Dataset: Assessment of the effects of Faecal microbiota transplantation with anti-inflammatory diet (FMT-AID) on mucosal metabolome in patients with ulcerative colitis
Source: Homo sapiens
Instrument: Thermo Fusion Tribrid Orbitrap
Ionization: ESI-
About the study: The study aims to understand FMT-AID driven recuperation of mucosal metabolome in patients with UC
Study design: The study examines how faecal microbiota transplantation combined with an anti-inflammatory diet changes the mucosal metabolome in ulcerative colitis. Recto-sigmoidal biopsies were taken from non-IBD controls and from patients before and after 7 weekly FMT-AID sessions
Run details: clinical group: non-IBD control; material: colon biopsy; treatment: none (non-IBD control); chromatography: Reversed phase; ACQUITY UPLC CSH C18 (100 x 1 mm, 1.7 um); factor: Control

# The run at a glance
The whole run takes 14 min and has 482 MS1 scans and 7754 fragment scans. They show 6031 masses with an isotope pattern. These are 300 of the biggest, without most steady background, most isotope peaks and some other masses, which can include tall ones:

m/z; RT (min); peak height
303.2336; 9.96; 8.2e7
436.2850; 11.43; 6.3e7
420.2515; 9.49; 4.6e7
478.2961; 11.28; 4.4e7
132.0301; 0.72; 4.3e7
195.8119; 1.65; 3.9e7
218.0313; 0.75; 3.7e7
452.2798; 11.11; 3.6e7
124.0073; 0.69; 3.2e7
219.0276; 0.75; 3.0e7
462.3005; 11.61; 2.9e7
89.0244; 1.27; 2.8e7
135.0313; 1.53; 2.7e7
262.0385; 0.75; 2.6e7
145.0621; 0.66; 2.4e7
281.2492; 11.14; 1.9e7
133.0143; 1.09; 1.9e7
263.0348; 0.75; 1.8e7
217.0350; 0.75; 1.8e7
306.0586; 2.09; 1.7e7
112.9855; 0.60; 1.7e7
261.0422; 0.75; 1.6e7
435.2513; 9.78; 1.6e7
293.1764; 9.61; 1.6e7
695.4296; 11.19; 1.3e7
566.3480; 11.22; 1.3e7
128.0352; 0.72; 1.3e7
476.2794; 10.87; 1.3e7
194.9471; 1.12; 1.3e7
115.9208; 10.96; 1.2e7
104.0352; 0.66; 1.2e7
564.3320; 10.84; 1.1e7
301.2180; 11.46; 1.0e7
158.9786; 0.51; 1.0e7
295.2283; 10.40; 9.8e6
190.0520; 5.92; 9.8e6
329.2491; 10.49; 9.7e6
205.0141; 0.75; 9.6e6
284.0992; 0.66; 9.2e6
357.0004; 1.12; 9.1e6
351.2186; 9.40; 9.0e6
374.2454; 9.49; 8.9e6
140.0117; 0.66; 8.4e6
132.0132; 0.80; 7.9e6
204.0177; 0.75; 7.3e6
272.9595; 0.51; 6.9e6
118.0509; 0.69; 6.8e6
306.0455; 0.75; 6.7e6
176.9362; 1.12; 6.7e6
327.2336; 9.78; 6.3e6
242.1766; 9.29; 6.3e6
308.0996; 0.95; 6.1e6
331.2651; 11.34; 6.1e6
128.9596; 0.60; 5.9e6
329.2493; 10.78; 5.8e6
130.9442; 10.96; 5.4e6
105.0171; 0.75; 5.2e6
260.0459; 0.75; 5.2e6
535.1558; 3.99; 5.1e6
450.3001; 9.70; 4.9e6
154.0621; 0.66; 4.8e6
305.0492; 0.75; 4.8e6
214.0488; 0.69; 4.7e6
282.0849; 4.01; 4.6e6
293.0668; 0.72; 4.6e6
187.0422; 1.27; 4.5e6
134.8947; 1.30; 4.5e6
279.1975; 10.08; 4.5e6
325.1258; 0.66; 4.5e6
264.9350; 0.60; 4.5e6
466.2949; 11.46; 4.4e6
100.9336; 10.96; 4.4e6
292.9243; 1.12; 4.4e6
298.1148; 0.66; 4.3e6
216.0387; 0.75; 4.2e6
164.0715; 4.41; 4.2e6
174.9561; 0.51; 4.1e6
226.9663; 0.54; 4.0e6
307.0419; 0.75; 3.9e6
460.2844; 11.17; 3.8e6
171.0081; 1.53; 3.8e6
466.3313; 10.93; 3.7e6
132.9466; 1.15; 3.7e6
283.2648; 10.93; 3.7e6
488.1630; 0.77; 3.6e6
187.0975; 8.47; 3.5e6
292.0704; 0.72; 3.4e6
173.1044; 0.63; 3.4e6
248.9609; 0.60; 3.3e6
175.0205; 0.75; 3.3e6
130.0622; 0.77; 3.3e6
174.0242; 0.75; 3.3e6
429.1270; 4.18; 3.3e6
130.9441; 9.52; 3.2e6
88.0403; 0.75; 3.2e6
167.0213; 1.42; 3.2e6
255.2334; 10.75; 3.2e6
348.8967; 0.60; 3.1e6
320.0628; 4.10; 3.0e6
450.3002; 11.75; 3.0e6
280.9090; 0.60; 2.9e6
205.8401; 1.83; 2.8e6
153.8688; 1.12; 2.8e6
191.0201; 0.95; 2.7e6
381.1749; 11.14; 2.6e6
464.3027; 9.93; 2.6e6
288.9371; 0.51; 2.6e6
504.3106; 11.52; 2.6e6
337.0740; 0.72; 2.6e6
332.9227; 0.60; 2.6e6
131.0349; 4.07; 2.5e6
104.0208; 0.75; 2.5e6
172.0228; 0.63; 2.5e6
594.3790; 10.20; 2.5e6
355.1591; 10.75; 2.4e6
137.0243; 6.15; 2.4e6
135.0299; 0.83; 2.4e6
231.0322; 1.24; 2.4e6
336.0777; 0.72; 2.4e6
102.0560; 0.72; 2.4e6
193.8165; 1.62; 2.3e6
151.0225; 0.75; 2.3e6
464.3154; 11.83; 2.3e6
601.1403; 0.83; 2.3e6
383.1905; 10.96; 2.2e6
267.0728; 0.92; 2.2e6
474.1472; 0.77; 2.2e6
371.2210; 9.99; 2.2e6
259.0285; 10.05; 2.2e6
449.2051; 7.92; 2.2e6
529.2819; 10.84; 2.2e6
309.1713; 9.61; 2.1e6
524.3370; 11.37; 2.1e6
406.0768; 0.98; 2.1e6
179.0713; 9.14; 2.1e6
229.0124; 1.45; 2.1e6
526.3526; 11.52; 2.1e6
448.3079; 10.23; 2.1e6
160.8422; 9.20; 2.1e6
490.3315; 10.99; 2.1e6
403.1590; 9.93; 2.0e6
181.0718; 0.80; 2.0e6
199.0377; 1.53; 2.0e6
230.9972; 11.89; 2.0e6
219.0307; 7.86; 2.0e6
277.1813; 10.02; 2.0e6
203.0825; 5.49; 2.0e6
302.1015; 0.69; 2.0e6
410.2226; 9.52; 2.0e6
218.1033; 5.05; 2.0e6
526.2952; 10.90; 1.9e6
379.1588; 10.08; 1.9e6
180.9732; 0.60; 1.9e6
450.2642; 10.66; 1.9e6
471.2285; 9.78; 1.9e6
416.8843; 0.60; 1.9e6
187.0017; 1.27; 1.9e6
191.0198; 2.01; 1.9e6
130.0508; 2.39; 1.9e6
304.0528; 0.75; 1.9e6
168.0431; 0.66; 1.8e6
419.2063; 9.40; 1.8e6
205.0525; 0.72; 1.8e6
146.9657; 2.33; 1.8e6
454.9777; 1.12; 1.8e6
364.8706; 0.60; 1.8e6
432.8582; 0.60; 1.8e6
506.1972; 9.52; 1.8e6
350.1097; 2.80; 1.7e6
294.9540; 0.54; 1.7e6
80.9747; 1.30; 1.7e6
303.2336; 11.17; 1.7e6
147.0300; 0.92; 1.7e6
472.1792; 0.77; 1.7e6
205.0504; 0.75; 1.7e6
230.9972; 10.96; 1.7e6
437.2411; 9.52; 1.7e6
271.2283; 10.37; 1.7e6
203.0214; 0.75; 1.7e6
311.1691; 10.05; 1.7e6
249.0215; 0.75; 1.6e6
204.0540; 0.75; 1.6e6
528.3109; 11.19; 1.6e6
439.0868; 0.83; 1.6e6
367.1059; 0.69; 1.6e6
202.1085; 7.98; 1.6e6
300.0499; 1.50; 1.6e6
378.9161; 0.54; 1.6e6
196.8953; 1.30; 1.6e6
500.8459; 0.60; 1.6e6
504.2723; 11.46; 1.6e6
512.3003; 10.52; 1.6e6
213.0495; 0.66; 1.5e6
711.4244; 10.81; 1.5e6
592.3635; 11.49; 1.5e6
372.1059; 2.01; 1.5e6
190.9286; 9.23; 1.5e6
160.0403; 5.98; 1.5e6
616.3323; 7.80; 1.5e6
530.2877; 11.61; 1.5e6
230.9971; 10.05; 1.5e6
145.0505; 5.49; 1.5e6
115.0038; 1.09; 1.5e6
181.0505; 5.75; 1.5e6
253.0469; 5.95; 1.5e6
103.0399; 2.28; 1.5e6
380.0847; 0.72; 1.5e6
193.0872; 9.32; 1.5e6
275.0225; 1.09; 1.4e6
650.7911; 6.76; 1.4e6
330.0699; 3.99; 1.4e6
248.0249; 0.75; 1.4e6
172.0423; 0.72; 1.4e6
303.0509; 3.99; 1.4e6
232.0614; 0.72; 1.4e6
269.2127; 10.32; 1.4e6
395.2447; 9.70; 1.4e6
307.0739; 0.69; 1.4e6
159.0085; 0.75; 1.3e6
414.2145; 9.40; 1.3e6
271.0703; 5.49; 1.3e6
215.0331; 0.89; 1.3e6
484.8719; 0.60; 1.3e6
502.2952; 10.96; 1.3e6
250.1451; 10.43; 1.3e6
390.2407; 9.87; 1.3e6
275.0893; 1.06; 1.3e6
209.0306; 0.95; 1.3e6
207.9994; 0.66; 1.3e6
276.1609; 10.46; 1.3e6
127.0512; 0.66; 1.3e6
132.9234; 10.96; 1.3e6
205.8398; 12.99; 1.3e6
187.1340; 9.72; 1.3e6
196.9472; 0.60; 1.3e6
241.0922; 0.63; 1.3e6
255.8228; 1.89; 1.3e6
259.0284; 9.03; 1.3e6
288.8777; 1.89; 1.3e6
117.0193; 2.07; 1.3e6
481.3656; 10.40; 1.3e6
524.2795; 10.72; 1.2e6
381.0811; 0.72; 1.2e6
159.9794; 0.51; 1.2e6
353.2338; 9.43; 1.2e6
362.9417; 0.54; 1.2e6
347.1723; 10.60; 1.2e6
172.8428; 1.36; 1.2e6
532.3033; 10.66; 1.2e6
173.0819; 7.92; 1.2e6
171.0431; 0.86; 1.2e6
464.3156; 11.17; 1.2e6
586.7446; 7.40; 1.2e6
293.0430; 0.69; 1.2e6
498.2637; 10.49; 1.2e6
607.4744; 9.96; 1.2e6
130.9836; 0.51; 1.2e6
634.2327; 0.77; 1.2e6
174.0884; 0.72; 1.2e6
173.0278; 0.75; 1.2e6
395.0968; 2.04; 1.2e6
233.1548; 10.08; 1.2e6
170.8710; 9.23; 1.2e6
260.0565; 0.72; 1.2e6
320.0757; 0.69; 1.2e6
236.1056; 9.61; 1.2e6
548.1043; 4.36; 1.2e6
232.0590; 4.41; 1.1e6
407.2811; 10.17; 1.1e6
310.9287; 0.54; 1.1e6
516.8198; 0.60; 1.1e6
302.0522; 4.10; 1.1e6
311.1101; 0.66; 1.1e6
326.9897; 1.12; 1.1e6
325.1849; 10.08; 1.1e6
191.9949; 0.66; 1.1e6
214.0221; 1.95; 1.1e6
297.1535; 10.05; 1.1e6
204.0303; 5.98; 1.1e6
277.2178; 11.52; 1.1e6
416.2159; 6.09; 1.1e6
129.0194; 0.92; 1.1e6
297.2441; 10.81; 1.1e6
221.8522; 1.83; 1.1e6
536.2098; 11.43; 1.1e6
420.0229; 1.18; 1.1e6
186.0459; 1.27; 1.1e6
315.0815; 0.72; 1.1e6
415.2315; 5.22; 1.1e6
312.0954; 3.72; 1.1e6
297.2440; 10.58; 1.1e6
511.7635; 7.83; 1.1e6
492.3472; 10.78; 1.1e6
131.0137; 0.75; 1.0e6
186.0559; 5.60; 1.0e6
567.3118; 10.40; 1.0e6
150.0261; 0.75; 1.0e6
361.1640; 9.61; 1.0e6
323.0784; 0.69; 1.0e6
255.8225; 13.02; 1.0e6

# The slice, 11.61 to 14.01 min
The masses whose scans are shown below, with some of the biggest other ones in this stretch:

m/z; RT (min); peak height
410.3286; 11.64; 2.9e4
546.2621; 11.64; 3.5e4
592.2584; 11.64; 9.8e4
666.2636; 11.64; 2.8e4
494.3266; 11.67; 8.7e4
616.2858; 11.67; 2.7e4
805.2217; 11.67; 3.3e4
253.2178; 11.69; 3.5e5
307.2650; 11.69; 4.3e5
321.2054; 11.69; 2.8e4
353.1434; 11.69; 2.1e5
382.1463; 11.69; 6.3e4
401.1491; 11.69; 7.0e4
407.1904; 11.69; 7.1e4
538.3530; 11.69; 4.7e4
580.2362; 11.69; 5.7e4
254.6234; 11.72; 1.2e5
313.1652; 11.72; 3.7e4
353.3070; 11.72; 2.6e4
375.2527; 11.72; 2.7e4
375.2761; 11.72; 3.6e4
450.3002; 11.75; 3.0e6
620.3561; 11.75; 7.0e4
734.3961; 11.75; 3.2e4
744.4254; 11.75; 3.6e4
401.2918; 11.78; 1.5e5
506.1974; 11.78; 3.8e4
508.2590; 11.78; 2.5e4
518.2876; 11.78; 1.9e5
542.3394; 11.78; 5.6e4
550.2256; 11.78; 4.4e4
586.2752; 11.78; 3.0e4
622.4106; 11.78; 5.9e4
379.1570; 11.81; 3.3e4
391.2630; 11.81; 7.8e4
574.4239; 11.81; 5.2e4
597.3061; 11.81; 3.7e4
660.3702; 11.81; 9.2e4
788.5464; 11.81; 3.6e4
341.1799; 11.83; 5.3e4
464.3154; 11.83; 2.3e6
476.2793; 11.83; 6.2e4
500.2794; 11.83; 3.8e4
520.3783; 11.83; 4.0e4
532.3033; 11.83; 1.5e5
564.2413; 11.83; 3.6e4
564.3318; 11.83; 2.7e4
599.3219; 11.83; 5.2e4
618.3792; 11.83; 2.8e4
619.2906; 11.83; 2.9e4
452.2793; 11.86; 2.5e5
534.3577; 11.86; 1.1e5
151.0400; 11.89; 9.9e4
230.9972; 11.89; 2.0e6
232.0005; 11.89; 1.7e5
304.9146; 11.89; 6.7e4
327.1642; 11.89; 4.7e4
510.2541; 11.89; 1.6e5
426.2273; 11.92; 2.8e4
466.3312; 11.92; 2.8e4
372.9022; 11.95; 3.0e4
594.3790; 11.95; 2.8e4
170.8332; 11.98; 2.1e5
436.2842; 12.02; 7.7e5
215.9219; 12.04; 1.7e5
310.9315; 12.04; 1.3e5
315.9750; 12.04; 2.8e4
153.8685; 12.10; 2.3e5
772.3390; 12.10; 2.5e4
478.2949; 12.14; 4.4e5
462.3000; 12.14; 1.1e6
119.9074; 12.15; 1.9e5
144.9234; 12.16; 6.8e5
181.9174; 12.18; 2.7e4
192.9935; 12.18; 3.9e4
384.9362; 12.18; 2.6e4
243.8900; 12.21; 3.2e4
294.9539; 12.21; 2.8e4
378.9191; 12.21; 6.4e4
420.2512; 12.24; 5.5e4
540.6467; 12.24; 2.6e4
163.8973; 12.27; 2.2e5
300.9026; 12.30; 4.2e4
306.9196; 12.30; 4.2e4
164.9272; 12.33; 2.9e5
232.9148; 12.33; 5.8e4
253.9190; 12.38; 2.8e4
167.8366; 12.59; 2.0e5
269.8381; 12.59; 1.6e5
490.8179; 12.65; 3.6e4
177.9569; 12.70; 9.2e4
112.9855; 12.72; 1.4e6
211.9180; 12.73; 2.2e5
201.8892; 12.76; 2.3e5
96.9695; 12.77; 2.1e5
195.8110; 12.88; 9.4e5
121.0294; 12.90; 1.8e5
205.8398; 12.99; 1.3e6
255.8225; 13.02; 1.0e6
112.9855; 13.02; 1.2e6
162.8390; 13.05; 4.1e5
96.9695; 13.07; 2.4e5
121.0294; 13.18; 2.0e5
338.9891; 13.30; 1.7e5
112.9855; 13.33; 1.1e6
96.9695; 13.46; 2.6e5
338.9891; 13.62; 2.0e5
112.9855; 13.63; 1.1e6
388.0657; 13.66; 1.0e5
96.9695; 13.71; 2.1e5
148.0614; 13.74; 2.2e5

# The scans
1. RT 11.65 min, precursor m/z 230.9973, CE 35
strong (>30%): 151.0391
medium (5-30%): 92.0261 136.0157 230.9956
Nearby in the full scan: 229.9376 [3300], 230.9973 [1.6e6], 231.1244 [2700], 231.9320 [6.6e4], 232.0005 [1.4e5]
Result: C8H7O6S-; most likely C8H8O6S as [M-H]-. No structure assigned. (p = 1.00).
Peaks: 92.0261 = C6H4O-•; 136.0157 = C7H4O3-•; 151.0391 = C8H7O3- (loss of SO3); 230.9956 = C8H7O6S- precursor
Ranked candidates for C8H8O6S [M-H]-: methyl-4-hydroxybenzoate O-sulfate, COC(=O)c1ccc(OS(=O)(=O)O)cc1, p=0.49; Vanillin-4-sulfate, COc1cc(C=O)ccc1OS(=O)(=O)O, p=0.04; COC(=O)c1cccc(OS(=O)(=O)O)c1 (in silico), p=0.03; other, p=0.44

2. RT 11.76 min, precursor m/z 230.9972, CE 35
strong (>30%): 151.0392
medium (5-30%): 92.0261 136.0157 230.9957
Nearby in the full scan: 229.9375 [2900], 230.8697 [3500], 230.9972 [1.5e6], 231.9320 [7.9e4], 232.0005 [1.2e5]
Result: C8H7O6S-; most likely C8H8O6S as [M-H]-. No structure assigned. (p = 1.00).
Peaks: 92.0261 = C6H4O-•; 136.0157 = C7H4O3-•; 151.0392 = C8H7O3- (loss of SO3); 230.9957 = C8H7O6S- precursor
Ranked candidates for C8H8O6S [M-H]-: methyl-4-hydroxybenzoate O-sulfate, COC(=O)c1ccc(OS(=O)(=O)O)cc1, p=0.49; Vanillin-4-sulfate, COc1cc(C=O)ccc1OS(=O)(=O)O, p=0.04; COC(=O)c1cccc(OS(=O)(=O)O)c1 (in silico), p=0.03; other, p=0.44

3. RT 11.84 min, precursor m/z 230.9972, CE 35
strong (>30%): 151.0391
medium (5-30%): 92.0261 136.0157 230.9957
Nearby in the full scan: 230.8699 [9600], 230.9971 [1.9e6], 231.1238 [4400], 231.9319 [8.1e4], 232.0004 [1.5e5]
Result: C8H7O6S-; most likely C8H8O6S as [M-H]-. No structure assigned. (p = 1.00).
Peaks: 92.0261 = C6H4O-•; 136.0157 = C7H4O3-•; 151.0391 = C8H7O3- (loss of SO3); 230.9957 = C8H7O6S- precursor
Ranked candidates for C8H8O6S [M-H]-: methyl-4-hydroxybenzoate O-sulfate, COC(=O)c1ccc(OS(=O)(=O)O)cc1, p=0.49; Vanillin-4-sulfate, COc1cc(C=O)ccc1OS(=O)(=O)O, p=0.04; COC(=O)c1cccc(OS(=O)(=O)O)c1 (in silico), p=0.03; other, p=0.44

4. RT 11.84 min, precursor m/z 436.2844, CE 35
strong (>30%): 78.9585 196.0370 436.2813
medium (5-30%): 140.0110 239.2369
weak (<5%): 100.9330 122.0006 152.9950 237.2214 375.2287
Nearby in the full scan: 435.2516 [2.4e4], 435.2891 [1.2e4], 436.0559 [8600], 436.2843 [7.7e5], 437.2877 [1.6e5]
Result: Ion formula C21H43NO6P-; adduct and structure open. (p = 1.00).
Peaks: 78.9585 = O3P-; 122.0006 = C2H5NO3P-; 140.0110 = C2H7NO4P-; 152.9950 = C3H6O5P-; 196.0370 = C5H11NO5P-; 237.2214 = C16H29O-; 239.2369 = C16H31O-; 375.2287 = C19H36O5P- (loss of C2H7NO); 436.2813 = C21H43NO6P- precursor

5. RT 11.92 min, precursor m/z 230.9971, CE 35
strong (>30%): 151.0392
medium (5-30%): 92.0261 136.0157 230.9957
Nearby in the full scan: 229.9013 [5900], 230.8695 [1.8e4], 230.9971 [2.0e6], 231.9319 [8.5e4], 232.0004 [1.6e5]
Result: C8H7O6S-; most likely C8H8O6S as [M-H]-. No structure assigned. (p = 1.00).
Peaks: 92.0261 = C6H4O-•; 136.0157 = C7H4O3-•; 151.0392 = C8H7O3- (loss of SO3); 230.9957 = C8H7O6S- precursor
Ranked candidates for C8H8O6S [M-H]-: methyl-4-hydroxybenzoate O-sulfate, COC(=O)c1ccc(OS(=O)(=O)O)cc1, p=0.49; Vanillin-4-sulfate, COc1cc(C=O)ccc1OS(=O)(=O)O, p=0.04; COC(=O)c1cccc(OS(=O)(=O)O)c1 (in silico), p=0.03; other, p=0.44

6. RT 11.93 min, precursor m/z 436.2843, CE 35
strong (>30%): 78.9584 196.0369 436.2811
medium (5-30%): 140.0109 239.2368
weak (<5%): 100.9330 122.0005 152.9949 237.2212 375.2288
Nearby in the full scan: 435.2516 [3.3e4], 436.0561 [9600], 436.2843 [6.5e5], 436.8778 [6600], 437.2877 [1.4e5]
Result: Ion formula C21H43NO6P-; adduct and structure open. (p = 1.00).
Peaks: 78.9584 = O3P-; 122.0005 = C2H5NO3P-; 140.0109 = C2H7NO4P-; 152.9949 = C3H6O5P-; 196.0369 = C5H11NO5P-; 237.2212 = C16H29O-; 239.2368 = C16H31O-; 375.2288 = C19H36O5P- (loss of C2H7NO); 436.2811 = C21H43NO6P- precursor

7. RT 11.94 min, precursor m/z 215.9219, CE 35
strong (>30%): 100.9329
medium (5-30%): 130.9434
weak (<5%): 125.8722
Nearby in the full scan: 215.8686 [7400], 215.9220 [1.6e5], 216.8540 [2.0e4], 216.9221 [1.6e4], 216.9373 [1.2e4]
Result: Reads as inorganic or metal-containing ion. (p = 0.80)

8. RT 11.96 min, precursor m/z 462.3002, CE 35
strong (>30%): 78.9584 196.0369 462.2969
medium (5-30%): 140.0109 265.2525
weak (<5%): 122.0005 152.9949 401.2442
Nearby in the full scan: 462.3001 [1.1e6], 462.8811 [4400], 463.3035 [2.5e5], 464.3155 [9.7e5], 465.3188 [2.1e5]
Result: Ion formula C23H45NO6P-; adduct and structure open. (p = 1.00).
Peaks: 78.9584 = O3P-; 122.0005 = C2H5NO3P-; 140.0109 = C2H7NO4P-; 152.9949 = C3H6O5P-; 196.0369 = C5H11NO5P-; 265.2525 = C18H33O-; 401.2442 = C21H38O5P- (loss of C2H7NO); 462.2969 = C23H45NO6P- precursor

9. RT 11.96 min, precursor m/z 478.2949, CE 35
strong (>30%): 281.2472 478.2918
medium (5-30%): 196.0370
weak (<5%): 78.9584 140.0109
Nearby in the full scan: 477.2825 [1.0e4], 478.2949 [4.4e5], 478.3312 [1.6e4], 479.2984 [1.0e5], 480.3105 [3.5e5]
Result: Level 3: LPE 18:1 | C23H46NO7P | [M-H]-.
Peaks: 78.9584 = O3P-; 196.0370 = C5H11NO5P-; 281.2472 = C18H33O2-; 478.2918 = C23H45NO7P- precursor

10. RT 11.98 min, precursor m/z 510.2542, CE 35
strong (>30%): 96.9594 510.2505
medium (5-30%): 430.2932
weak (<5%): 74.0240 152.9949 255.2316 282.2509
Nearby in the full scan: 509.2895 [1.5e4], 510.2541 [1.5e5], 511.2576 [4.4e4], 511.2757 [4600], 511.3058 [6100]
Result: C26H40NO7S-; most likely C26H41NO7S as [M-H]-. No structure assigned. (p = 0.97).
Peaks: 96.9594 = HO4S-; 255.2316 = C16H31O2-; 430.2932 = C26H40NO4- (loss of SO3); 510.2505 = C26H40NO7S- precursor
Ranked candidates for C26H41NO7S [M-H]-: CC(CCC(=O)NCC(=O)O)C1CCC2C3CC=C4CC(OS(=O)(=O)O)CCC4(C)C3CCC12C, p=0.49; other, p=0.51

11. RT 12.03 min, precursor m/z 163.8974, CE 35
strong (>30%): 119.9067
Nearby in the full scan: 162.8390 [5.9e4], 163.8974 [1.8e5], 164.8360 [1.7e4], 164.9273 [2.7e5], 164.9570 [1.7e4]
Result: Reads as inorganic or metal-containing ion. (p = 0.80)

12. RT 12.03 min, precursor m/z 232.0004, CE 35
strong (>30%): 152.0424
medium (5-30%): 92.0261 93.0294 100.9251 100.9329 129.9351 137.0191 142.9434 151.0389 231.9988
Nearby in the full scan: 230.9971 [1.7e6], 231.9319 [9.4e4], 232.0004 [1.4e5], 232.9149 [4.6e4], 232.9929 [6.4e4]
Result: Ion formula C8H7O6S-; adduct and structure open. The selected precursor is its M+1 isotope peak.

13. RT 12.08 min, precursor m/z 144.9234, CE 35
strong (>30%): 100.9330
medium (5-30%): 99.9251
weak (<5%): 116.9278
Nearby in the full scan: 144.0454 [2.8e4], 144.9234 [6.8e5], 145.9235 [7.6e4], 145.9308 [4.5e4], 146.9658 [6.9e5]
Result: Reads as inorganic or metal-containing ion. (p = 0.80)

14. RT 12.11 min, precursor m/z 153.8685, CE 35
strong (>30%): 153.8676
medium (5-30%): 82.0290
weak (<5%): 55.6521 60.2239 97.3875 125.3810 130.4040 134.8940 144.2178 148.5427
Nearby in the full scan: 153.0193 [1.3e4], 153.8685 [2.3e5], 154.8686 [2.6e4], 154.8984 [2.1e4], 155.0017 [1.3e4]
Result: Reads as inorganic or metal-containing ion. A better scan would help confirm this. (p = 0.78)

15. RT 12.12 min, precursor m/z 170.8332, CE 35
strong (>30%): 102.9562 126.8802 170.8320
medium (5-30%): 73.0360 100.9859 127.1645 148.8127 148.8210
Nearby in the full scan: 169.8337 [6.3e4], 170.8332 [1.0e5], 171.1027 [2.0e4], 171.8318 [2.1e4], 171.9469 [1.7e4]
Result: Reads as inorganic or metal-containing ion. A better scan would help confirm this. (p = 0.78)

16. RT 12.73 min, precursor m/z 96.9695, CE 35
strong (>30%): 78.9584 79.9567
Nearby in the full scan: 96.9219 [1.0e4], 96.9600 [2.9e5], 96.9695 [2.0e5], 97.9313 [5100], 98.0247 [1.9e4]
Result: Ion formula H2O4P-; adduct and structure open. Possibly formed in the source. (p = 0.95).
Peaks: 78.9584 = O3P- (loss of H2O)

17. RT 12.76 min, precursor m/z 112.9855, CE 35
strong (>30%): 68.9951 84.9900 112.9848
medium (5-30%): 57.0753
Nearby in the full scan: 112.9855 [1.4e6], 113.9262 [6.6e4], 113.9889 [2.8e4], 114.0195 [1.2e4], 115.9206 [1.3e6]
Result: C2F3O2-; most likely C2HF3O2 as [M-H]-. No structure assigned. (p = 0.93).
Peaks: 68.9951 = CF3- (loss of CO2); 84.9900 = CF3O- (loss of CO); 112.9848 = C2F3O2- precursor
Ranked candidates for C2HF3O2 [M-H]-: Trifluoroacetic acid, O=C(O)C(F)(F)F, p=0.41; 2,2-difluoro-2-hydroxyacetyl fluoride, O=C(F)C(O)(F)F, p=0.17; fluoro 2,2-difluoroacetate, O=C(OF)C(F)F, p=0.04; other, p=0.38

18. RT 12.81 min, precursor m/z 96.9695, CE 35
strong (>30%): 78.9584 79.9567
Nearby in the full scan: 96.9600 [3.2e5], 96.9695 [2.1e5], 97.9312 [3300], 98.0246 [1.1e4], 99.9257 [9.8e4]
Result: Ion formula H2O4P-; adduct and structure open. Possibly formed in the source. (p = 0.96).
Peaks: 78.9584 = O3P- (loss of H2O)

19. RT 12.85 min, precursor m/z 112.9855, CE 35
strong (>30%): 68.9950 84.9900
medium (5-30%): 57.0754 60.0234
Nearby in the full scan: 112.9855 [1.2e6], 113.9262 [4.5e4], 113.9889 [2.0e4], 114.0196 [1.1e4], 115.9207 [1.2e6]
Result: C2F3O2-; most likely C2HF3O2 as [M-H]-. No structure assigned. (p = 0.94).
Peaks: 68.9950 = CF3- (loss of CO2); 84.9900 = CF3O- (loss of CO)
Ranked candidates for C2HF3O2 [M-H]-: Trifluoroacetic acid, O=C(O)C(F)(F)F, p=0.41; 2,2-difluoro-2-hydroxyacetyl fluoride, O=C(F)C(O)(F)F, p=0.20; other, p=0.39

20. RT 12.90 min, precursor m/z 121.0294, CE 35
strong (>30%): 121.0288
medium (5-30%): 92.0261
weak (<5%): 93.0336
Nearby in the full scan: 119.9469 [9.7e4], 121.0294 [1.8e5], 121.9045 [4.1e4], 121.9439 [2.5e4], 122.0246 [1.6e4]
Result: C7H5O2-; most likely C7H6O2 as [M-H]-. No structure assigned. (p = 1.00). Likely class: Organooxygen compounds.
Peaks: 92.0261 = C6H4O-•; 93.0336 = C6H5O- (loss of CO); 121.0288 = C7H5O2- precursor
Ranked candidates for C7H6O2 [M-H]-: 4-hydroxybenzaldehyde, O=Cc1ccc(O)cc1, p=0.31; 3-Hydroxybenzaldehyde, O=Cc1cccc(O)c1, p=0.15; 5-(hydroxymethylidene)cyclopenta-1,3-diene-1-carbaldehyde, O=CC1=CC=CC1=CO, p=0.03; other, p=0.51

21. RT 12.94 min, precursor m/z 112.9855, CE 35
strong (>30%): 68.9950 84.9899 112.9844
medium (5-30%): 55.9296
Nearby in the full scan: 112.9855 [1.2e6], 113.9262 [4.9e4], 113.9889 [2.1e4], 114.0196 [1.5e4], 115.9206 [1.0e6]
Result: C2F3O2-; most likely C2HF3O2 as [M-H]-. No structure assigned. (p = 0.98).
Peaks: 68.9950 = CF3- (loss of CO2); 84.9899 = CF3O- (loss of CO); 112.9844 = C2F3O2- precursor
Ranked candidates for C2HF3O2 [M-H]-: Trifluoroacetic acid, O=C(O)C(F)(F)F, p=0.41; 2,2-difluoro-2-hydroxyacetyl fluoride, O=C(F)C(O)(F)F, p=0.13; other, p=0.46

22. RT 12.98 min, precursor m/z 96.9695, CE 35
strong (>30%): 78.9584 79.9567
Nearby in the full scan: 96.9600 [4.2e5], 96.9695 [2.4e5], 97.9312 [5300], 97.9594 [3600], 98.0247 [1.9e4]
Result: Ion formula H2O4P-; adduct and structure open. Possibly formed in the source. (p = 0.96).
Peaks: 78.9584 = O3P- (loss of H2O)

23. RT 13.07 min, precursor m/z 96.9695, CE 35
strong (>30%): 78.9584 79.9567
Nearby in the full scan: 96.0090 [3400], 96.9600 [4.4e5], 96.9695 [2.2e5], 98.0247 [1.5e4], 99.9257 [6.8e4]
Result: Ion formula H2O4P-; adduct and structure open. Possibly formed in the source. (p = 0.96).
Peaks: 78.9584 = O3P- (loss of H2O)

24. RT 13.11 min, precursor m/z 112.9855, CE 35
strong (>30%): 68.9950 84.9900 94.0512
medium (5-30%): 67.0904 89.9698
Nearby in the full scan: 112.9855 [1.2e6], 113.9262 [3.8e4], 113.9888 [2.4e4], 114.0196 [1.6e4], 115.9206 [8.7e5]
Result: C2F3O2-; most likely C2HF3O2 as [M-H]-. No structure assigned. (p = 0.96).
Peaks: 68.9950 = CF3- (loss of CO2); 84.9900 = CF3O- (loss of CO)
Ranked candidates for C2HF3O2 [M-H]-: Trifluoroacetic acid, O=C(O)C(F)(F)F, p=0.49; 2,2-difluoro-2-hydroxyacetyl fluoride, O=C(F)C(O)(F)F, p=0.17; fluoro 2,2-difluoroacetate, O=C(OF)C(F)F, p=0.05; other, p=0.29

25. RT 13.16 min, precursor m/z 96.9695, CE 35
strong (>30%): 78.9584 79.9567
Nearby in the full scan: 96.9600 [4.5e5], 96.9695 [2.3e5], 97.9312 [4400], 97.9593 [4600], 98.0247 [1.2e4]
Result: Ion formula H2O4P-; adduct and structure open. Possibly formed in the source. (p = 0.96).
Peaks: 78.9584 = O3P- (loss of H2O)

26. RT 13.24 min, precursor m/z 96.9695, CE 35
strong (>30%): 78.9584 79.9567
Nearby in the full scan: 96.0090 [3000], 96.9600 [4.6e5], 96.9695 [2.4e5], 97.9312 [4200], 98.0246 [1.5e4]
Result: Ion formula H2O4P-; adduct and structure open. Possibly formed in the source. (p = 0.97).
Peaks: 78.9584 = O3P- (loss of H2O)

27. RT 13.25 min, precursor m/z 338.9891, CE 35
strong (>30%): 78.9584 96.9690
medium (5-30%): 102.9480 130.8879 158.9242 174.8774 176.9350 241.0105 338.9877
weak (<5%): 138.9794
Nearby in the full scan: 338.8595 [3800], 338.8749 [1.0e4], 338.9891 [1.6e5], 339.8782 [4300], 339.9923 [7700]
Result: C6H13O12P2-; most likely C6H14O12P2 as [M-H]-. No structure assigned. (p = 0.98).
Peaks: 78.9584 = O3P-; 96.9690 = H2O4P-; 138.9794 = C2H4O5P-; 241.0105 = C6H10O8P- (loss of H3PO4); 338.9877 = C6H13O12P2- precursor

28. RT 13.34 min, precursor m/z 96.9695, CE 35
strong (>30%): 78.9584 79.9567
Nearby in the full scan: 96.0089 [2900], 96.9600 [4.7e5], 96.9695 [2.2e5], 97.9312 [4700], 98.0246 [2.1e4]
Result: Ion formula H2O4P-; adduct and structure open. Possibly formed in the source. (p = 0.97).
Peaks: 78.9584 = O3P- (loss of H2O)

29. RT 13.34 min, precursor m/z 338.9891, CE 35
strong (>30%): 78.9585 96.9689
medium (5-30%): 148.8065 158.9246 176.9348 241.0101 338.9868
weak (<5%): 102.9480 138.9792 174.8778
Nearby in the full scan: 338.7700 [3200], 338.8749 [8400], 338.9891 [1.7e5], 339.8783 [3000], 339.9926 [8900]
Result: C6H13O12P2-; most likely C6H14O12P2 as [M-H]-. No structure assigned. (p = 0.98).
Peaks: 78.9585 = O3P-; 96.9689 = H2O4P-; 138.9792 = C2H4O5P-; 241.0101 = C6H10O8P- (loss of H3PO4); 338.9868 = C6H13O12P2- precursor

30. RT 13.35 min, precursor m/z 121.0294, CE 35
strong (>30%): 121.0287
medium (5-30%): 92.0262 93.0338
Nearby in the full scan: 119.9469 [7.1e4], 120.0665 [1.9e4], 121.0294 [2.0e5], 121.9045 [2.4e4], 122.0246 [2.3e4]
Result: C7H5O2-; most likely C7H6O2 as [M-H]-. No structure assigned. (p = 1.00). Likely class: Organooxygen compounds.
Peaks: 92.0262 = C6H4O-•; 93.0338 = C6H5O- (loss of CO); 121.0287 = C7H5O2- precursor
Ranked candidates for C7H6O2 [M-H]-: 4-hydroxybenzaldehyde, O=Cc1ccc(O)cc1, p=0.31; 3-Hydroxybenzaldehyde, O=Cc1cccc(O)c1, p=0.15; 5-(hydroxymethylidene)cyclopenta-1,3-diene-1-carbaldehyde, O=CC1=CC=CC1=CO, p=0.03; other, p=0.51

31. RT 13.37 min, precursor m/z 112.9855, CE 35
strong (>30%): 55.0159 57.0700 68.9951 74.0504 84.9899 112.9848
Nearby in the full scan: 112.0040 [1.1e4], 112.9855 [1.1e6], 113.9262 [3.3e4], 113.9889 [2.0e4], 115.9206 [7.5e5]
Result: C2F3O2-; most likely C2HF3O2 as [M-H]-. No structure assigned. (p = 0.96).
Peaks: 68.9951 = CF3- (loss of CO2); 84.9899 = CF3O- (loss of CO); 112.9848 = C2F3O2- precursor
Ranked candidates for C2HF3O2 [M-H]-: Trifluoroacetic acid, O=C(O)C(F)(F)F, p=0.49; 2,2-difluoro-2-hydroxyacetyl fluoride, O=C(F)C(O)(F)F, p=0.13; fluoro 2,2-difluoroacetate, O=C(OF)C(F)F, p=0.04; other, p=0.34

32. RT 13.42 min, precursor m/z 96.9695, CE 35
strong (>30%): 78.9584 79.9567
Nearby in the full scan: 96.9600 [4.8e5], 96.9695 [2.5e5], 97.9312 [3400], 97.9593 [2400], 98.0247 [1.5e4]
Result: Ion formula H2O4P-; adduct and structure open. Possibly formed in the source. (p = 0.97).
Peaks: 78.9584 = O3P- (loss of H2O)

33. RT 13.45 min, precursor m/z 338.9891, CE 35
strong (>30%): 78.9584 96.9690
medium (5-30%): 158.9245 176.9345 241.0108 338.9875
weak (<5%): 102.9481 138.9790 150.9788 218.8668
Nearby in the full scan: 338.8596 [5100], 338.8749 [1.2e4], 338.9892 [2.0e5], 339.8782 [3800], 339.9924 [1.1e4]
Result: C6H13O12P2-; most likely C6H14O12P2 as [M-H]-. No structure assigned. (p = 0.99).
Peaks: 78.9584 = O3P-; 96.9690 = H2O4P-; 138.9790 = C2H4O5P-; 241.0108 = C6H10O8P- (loss of H3PO4); 338.9875 = C6H13O12P2- precursor

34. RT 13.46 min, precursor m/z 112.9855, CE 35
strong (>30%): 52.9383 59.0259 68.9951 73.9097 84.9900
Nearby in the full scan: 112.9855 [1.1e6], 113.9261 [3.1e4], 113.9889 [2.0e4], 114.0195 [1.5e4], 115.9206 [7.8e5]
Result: C2F3O2-; most likely C2HF3O2 as [M-H]-. No structure assigned. (p = 0.95).
Peaks: 68.9951 = CF3- (loss of CO2); 84.9900 = CF3O- (loss of CO)
Ranked candidates for C2HF3O2 [M-H]-: Trifluoroacetic acid, O=C(O)C(F)(F)F, p=0.45; 2,2-difluoro-2-hydroxyacetyl fluoride, O=C(F)C(O)(F)F, p=0.17; fluoro 2,2-difluoroacetate, O=C(OF)C(F)F, p=0.04; other, p=0.34

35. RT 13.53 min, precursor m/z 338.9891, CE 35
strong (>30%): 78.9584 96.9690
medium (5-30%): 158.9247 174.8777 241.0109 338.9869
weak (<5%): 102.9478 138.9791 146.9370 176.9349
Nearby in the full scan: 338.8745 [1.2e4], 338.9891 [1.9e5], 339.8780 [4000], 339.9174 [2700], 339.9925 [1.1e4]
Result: C6H13O12P2-; most likely C6H14O12P2 as [M-H]-. No structure assigned. (p = 0.99).
Peaks: 78.9584 = O3P-; 96.9690 = H2O4P-; 241.0109 = C6H10O8P- (loss of H3PO4); 338.9869 = C6H13O12P2- precursor

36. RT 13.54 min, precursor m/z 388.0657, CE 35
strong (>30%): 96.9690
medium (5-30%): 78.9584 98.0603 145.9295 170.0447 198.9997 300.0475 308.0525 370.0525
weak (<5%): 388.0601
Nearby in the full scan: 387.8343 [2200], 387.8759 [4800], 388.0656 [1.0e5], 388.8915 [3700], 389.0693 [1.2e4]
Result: Ion formula C11H19NO12P-; adduct and structure open. (p = 1.00).
Peaks: 78.9584 = O3P-; 96.9690 = H2O4P-; 98.0603 = C5H8NO-; 170.0447 = C7H8NO4-; 198.9997 = C4H8O7P-; 300.0475 = C8H15NO9P- (loss of C3H4O3); 308.0525 = C10H15NO8P- (loss of CH4O4); 370.0525 = C11H17NO11P- (loss of H2O); 388.0601 = C11H19NO12P- precursor

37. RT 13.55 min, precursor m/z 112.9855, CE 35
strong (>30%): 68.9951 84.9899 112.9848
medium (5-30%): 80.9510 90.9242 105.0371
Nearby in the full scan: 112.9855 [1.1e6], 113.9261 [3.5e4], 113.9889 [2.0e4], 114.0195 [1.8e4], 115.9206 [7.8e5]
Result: C2F3O2-; most likely C2HF3O2 as [M-H]-. No structure assigned. (p = 0.98).
Peaks: 68.9951 = CF3- (loss of CO2); 84.9899 = CF3O- (loss of CO); 112.9848 = C2F3O2- precursor
Ranked candidates for C2HF3O2 [M-H]-: Trifluoroacetic acid, O=C(O)C(F)(F)F, p=0.41; 2,2-difluoro-2-hydroxyacetyl fluoride, O=C(F)C(O)(F)F, p=0.13; fluoro 2,2-difluoroacetate, O=C(OF)C(F)F, p=0.04; other, p=0.42

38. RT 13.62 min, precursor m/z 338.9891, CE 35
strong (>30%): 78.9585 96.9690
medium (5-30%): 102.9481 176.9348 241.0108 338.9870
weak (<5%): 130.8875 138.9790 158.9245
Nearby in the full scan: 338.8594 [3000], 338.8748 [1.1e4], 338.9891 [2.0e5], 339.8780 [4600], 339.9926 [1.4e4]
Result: C6H13O12P2-; most likely C6H14O12P2 as [M-H]-. No structure assigned. (p = 0.99). Likely class: Organooxygen compounds.
Peaks: 78.9585 = O3P-; 96.9690 = H2O4P-; 241.0108 = C6H10O8P- (loss of H3PO4); 338.9870 = C6H13O12P2- precursor

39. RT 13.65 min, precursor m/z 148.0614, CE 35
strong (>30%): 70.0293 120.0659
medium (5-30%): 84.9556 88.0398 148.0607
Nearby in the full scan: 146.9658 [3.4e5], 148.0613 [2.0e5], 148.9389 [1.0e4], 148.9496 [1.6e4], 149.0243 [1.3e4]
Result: Ion formula C5H10NO4-; adduct and structure open. (p = 0.94).
Peaks: 70.0293 = C3H4NO- (loss of C2H6O3); 88.0398 = C3H6NO2- (loss of C2H4O2); 120.0659 = C4H10NO3- (loss of CO); 148.0607 = C5H10NO4- precursor

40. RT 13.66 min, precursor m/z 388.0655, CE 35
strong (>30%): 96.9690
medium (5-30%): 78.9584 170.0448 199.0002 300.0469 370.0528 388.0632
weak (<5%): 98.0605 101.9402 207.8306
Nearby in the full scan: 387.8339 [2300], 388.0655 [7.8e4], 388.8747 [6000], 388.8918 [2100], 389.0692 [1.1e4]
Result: Ion formula C11H19NO12P-; adduct and structure open. (p = 1.00).
Peaks: 78.9584 = O3P-; 96.9690 = H2O4P-; 98.0605 = C5H8NO-; 170.0448 = C7H8NO4-; 199.0002 = C4H8O7P-; 300.0469 = C8H15NO9P- (loss of C3H4O3); 370.0528 = C11H17NO11P- (loss of H2O); 388.0632 = C11H19NO12P- precursor

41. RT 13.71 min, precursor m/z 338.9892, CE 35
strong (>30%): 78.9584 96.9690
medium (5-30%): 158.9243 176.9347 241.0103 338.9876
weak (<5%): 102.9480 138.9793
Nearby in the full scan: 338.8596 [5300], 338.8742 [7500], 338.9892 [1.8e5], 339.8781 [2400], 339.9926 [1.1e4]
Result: C6H13O12P2-; most likely C6H14O12P2 as [M-H]-. No structure assigned. (p = 0.99). Likely class: Organooxygen compounds.
Peaks: 78.9584 = O3P-; 96.9690 = H2O4P-; 138.9793 = C2H4O5P-; 241.0103 = C6H10O8P- (loss of H3PO4); 338.9876 = C6H13O12P2- precursor

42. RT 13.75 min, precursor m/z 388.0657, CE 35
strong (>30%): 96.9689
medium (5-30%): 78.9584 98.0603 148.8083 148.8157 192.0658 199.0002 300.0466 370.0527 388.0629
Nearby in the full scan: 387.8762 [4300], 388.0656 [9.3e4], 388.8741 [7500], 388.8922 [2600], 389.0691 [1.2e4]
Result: Ion formula C11H19NO12P-; adduct and structure open. (p = 1.00). Likely class: Organooxygen compounds.
Peaks: 78.9584 = O3P-; 96.9689 = H2O4P-; 98.0603 = C5H8NO-; 192.0658 = C10H10NO3-; 199.0002 = C4H8O7P-; 300.0466 = C8H15NO9P- (loss of C3H4O3); 370.0527 = C11H17NO11P- (loss of H2O); 388.0629 = C11H19NO12P- precursor

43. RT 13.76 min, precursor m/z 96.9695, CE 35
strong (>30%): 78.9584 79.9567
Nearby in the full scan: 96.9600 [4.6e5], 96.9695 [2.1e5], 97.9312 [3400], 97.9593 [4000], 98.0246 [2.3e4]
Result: Ion formula H2O4P-; adduct and structure open. Possibly formed in the source. (p = 0.95).
Peaks: 78.9584 = O3P- (loss of H2O)

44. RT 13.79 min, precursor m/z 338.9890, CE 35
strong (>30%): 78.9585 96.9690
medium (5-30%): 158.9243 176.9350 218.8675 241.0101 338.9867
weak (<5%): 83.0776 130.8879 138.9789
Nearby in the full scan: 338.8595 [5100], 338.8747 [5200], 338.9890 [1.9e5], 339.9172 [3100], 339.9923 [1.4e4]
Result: C6H13O12P2-; most likely C6H14O12P2 as [M-H]-. No structure assigned. (p = 0.98).
Peaks: 78.9585 = O3P-; 96.9690 = H2O4P-; 241.0101 = C6H10O8P- (loss of H3PO4); 338.9867 = C6H13O12P2- precursor

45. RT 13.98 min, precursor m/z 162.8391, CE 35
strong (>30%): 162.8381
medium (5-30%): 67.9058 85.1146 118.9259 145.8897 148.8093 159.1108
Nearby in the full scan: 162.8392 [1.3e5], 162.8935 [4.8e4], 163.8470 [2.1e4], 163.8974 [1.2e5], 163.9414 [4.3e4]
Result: Reads as inorganic or metal-containing ion. (p = 0.65)

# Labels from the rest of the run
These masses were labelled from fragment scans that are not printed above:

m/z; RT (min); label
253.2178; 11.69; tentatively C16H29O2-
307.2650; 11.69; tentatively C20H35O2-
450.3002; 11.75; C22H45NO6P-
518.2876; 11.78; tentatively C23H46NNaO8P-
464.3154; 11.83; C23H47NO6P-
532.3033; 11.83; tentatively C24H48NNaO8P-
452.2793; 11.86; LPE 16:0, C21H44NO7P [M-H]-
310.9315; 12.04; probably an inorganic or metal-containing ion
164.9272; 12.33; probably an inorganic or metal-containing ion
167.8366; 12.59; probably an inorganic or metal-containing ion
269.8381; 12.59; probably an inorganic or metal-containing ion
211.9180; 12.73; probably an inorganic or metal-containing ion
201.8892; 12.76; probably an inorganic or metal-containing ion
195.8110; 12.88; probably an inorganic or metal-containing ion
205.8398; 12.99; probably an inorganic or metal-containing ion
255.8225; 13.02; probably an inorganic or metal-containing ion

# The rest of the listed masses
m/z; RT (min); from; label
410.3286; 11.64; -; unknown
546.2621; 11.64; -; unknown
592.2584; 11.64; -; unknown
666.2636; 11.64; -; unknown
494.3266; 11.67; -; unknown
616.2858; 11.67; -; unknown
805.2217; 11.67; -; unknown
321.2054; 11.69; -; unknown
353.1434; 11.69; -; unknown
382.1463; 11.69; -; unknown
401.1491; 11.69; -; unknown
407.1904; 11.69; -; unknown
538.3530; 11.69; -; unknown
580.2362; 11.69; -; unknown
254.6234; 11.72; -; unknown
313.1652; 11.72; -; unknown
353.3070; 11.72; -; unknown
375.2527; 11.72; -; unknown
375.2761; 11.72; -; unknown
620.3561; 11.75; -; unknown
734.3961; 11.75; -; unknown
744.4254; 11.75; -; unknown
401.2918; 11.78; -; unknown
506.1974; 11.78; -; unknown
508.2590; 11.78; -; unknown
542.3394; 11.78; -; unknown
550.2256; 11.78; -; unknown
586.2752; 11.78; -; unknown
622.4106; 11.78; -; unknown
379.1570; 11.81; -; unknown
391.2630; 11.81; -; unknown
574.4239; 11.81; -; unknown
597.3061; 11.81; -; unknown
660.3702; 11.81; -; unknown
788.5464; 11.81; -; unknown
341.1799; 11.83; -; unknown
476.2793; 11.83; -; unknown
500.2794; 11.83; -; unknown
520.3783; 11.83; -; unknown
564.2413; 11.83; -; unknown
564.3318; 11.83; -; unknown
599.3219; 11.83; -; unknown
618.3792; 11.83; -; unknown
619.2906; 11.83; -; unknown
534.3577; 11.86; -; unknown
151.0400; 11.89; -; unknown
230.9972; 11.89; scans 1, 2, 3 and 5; probably C8H8O6S [M-H]-
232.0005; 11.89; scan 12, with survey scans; probably an isotope peak of 230.9972
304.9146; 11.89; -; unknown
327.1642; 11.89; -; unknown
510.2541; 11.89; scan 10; probably C26H41NO7S [M-H]-
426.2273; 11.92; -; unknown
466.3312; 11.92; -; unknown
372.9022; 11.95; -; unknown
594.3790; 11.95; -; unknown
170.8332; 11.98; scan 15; probably an inorganic or metal-containing ion
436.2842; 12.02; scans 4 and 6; C21H43NO6P-
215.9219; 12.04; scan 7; probably an inorganic or metal-containing ion
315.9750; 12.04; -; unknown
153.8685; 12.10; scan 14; probably an inorganic or metal-containing ion
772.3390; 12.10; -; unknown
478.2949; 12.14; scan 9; LPE 18:1, C23H46NO7P [M-H]-
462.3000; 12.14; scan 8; C23H45NO6P-
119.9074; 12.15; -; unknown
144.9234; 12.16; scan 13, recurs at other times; probably an inorganic or metal-containing ion (perhaps background, or a peak's tail)
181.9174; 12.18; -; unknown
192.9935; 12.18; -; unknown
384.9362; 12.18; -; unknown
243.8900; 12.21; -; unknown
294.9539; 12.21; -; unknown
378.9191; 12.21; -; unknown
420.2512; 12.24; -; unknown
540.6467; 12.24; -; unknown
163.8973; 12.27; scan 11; probably an inorganic or metal-containing ion
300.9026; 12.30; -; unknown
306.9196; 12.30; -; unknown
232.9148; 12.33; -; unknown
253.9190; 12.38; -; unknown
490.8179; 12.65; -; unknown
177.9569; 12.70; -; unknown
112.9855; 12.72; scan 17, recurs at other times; probably C2HF3O2 [M-H]- (perhaps background, or a peak's tail)
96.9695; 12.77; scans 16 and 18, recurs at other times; probably H2O4P- (perhaps background, or a peak's tail)
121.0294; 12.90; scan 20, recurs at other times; probably C7H6O2 [M-H]- (perhaps background, or a peak's tail)
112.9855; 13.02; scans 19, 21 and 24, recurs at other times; probably C2HF3O2 [M-H]- (perhaps background, or a peak's tail)
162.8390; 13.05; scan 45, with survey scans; probably an isotope peak of 160.8419
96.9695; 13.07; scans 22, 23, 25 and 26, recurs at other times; probably H2O4P- (perhaps background, or a peak's tail)
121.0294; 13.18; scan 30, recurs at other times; probably C7H6O2 [M-H]- (perhaps background, or a peak's tail)
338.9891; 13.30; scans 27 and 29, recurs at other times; probably C6H14O12P2 [M-H]- (perhaps background, or a peak's tail)
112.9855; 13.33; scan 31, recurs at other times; probably C2HF3O2 [M-H]- (perhaps background, or a peak's tail)
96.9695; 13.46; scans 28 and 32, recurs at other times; probably H2O4P- (perhaps background, or a peak's tail)
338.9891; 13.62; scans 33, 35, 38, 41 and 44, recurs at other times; probably C6H14O12P2 [M-H]- (perhaps background, or a peak's tail)
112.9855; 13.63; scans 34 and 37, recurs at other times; probably C2HF3O2 [M-H]- (perhaps background, or a peak's tail)
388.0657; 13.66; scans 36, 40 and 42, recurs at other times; C11H19NO12P- (perhaps background, or a peak's tail)
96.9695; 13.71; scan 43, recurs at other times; probably H2O4P- (perhaps background, or a peak's tail)
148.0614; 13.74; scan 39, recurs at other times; C5H10NO4- (perhaps background, or a peak's tail)